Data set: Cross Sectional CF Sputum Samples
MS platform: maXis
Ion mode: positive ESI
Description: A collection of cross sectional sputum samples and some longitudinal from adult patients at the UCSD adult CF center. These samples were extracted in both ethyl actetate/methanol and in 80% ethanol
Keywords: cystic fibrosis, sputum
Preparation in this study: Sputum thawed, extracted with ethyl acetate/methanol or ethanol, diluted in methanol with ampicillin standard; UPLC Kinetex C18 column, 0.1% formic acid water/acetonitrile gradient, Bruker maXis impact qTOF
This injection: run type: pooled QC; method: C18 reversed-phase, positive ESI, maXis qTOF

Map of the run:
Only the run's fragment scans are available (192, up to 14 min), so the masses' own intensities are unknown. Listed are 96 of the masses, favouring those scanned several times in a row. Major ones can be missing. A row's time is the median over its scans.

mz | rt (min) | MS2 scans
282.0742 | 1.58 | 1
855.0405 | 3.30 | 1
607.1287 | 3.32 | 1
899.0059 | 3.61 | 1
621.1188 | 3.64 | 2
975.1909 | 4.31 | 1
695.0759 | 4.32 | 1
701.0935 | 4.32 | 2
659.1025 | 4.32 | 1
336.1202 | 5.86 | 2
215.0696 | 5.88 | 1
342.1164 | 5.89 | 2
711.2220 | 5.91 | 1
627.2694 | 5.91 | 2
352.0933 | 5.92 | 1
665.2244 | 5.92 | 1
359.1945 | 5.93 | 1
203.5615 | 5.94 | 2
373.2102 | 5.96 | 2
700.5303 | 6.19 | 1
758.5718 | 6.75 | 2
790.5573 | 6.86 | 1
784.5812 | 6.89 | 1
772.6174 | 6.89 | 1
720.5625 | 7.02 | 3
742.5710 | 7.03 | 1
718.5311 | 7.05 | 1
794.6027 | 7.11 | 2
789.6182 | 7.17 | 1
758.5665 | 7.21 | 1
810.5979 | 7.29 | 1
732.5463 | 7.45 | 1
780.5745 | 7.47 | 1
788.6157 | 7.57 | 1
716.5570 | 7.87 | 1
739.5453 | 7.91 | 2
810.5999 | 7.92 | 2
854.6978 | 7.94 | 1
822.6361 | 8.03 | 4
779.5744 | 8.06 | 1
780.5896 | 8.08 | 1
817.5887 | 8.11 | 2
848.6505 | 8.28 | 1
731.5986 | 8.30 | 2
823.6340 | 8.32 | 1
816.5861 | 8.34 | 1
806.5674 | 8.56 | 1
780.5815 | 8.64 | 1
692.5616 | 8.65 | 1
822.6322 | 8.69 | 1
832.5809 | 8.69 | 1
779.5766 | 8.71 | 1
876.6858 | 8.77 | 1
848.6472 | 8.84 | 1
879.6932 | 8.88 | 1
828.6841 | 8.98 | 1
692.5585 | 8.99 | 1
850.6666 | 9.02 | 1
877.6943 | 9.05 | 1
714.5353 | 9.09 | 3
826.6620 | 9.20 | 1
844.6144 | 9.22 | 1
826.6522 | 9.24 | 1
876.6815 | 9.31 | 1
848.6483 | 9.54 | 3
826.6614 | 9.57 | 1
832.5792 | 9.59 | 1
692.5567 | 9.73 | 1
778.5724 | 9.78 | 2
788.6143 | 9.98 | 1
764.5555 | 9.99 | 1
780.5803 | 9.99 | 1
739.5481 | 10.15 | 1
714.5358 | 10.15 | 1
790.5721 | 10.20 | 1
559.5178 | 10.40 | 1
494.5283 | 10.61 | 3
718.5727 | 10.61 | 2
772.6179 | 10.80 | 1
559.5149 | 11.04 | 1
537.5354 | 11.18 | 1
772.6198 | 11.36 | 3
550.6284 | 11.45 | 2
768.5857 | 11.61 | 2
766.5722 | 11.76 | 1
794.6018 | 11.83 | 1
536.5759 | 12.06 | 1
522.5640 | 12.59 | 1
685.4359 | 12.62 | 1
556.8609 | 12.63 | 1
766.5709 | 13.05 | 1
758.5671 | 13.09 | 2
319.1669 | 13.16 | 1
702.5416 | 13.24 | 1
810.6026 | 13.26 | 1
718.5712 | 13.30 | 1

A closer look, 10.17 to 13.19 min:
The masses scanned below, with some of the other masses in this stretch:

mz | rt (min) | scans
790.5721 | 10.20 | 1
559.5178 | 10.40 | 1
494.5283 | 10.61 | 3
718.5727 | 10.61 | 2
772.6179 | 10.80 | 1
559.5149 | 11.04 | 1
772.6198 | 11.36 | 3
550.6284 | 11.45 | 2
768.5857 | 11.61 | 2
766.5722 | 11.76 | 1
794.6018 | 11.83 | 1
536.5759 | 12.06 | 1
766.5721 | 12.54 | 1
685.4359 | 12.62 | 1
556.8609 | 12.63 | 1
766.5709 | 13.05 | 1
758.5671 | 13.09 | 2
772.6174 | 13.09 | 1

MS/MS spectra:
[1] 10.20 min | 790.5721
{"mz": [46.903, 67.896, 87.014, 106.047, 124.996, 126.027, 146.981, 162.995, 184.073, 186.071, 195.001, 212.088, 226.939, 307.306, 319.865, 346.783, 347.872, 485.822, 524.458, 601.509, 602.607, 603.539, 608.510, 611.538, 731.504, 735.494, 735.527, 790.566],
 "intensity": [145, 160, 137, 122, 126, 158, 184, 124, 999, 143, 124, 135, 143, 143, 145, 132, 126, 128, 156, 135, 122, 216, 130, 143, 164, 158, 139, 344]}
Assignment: Tentative composition C44H82NNaO7P+. Another ion of the same compound would help confirm this.

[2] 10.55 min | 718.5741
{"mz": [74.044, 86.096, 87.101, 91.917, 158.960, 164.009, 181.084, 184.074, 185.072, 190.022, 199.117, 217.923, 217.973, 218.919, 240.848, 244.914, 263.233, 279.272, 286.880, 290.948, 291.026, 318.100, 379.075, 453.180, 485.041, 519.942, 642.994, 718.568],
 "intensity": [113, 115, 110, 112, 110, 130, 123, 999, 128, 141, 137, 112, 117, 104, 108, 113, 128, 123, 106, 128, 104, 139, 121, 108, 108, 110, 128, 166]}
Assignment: Lipid: PC O-32:1 (C40H80NO7P, [M+H]+).
Peak assignments: 86.096 C5H12N+; 718.568 C40H81NO7P+ precursor

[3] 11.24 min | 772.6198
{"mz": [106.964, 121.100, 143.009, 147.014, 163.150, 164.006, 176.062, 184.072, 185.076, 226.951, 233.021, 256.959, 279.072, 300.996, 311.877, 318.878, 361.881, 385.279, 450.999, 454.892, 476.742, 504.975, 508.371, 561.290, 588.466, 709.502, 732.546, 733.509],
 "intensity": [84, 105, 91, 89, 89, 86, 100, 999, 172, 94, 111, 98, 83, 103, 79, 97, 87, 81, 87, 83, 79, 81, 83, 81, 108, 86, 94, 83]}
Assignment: Lipid: PC O-36:2 (C44H86NO7P, [M+H]+). Sum composition; the individual chains are not resolved.
Peak assignments: 143.009 C2H8O5P+; 233.021 C8H10O6P+

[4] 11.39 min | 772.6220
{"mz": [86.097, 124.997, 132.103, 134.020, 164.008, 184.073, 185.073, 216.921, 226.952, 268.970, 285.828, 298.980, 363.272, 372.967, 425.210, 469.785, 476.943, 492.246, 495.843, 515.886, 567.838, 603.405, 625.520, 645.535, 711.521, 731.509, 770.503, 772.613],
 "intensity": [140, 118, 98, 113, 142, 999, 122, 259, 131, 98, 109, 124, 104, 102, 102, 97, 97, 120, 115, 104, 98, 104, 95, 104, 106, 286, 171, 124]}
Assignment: ether phosphatidylcholine; PC O-36:2; C44H86NO7P; [M+H]+.
Peak assignments: 86.097 C5H12N+; 132.103 C6H14NO2+; 645.535 C41H74O3P+; 772.613 C44H87NO7P+ precursor

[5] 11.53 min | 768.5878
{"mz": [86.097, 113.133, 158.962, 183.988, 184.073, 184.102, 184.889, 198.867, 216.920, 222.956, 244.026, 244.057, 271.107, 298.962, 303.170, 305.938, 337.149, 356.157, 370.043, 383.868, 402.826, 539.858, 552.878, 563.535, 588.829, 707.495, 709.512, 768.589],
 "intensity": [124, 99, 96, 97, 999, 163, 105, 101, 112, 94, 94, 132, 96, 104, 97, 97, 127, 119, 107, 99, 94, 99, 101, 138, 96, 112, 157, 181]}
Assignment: Tentative composition C44H83NO7P+. (p = 0.70).
Peak assignments: 86.097 C5H12N+; 113.133 C8H17+; 244.057 C6H15NO7P+; 303.170 C15H28O4P+; 709.512 C41H74O7P+ loss of C3H9N; 768.589 C44H83NO7P+ precursor

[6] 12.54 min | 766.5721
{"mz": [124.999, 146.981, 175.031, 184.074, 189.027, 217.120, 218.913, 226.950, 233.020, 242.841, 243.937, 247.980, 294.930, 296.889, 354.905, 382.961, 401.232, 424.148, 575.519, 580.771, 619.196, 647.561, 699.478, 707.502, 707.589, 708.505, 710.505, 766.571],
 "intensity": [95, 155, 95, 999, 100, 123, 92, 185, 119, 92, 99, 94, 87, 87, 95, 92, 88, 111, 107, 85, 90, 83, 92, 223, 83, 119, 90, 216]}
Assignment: Tentative composition C44H81NO7P+. (p = 0.81). Class: Glycerophospholipids.
Peak assignments: 124.999 C2H6O4P+; 233.020 C8H10O6P+; 707.502 C41H72O7P+ loss of C3H9N; 708.505 C41H73O7P+•; 766.571 C44H81NO7P+ precursor

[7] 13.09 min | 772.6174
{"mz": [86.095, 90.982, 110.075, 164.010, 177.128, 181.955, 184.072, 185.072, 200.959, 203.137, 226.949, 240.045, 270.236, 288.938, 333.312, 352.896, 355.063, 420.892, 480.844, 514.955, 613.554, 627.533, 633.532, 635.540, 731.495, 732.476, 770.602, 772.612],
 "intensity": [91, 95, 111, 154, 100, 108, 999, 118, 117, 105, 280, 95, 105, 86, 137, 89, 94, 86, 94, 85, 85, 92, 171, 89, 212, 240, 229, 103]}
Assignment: Lipid: PC O-36:2 (C44H86NO7P, [M+H]+).
Peak assignments: 164.010 C4H7NO4P+; 177.128 C12H17O+; 613.554 C41H73O3+; 627.533 C41H71O4+; 772.612 C44H87NO7P+ precursor

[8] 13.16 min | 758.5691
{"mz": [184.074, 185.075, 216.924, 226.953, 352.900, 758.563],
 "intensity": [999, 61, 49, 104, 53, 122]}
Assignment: Fragments are those of a phosphatidylcholine. Mass fits PC 34:2, C42H80NO8P, as [M+H]+. Sum composition; the individual chains are not resolved.

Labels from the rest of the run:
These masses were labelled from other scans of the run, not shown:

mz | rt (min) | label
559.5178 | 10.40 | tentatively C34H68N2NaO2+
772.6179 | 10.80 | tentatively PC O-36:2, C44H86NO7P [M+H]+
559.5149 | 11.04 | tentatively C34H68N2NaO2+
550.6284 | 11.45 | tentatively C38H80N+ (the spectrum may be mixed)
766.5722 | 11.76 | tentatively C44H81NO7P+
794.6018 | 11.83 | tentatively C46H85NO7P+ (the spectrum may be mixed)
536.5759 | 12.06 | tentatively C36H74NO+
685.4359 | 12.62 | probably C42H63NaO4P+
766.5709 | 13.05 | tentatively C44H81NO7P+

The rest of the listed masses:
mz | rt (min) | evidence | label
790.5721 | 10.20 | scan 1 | tentatively C44H82NNaO7P+
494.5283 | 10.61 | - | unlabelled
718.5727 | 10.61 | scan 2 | PC O-32:1, C40H80NO7P [M+H]+
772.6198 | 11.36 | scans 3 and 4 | PC O-36:2, C44H86NO7P [M+H]+
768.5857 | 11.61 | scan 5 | tentatively C44H83NO7P+
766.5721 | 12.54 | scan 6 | tentatively C44H81NO7P+
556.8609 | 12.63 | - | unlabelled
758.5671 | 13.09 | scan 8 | PC 34:2, C42H80NO8P [M+H]+
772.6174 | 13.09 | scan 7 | PC O-36:2, C44H86NO7P [M+H]+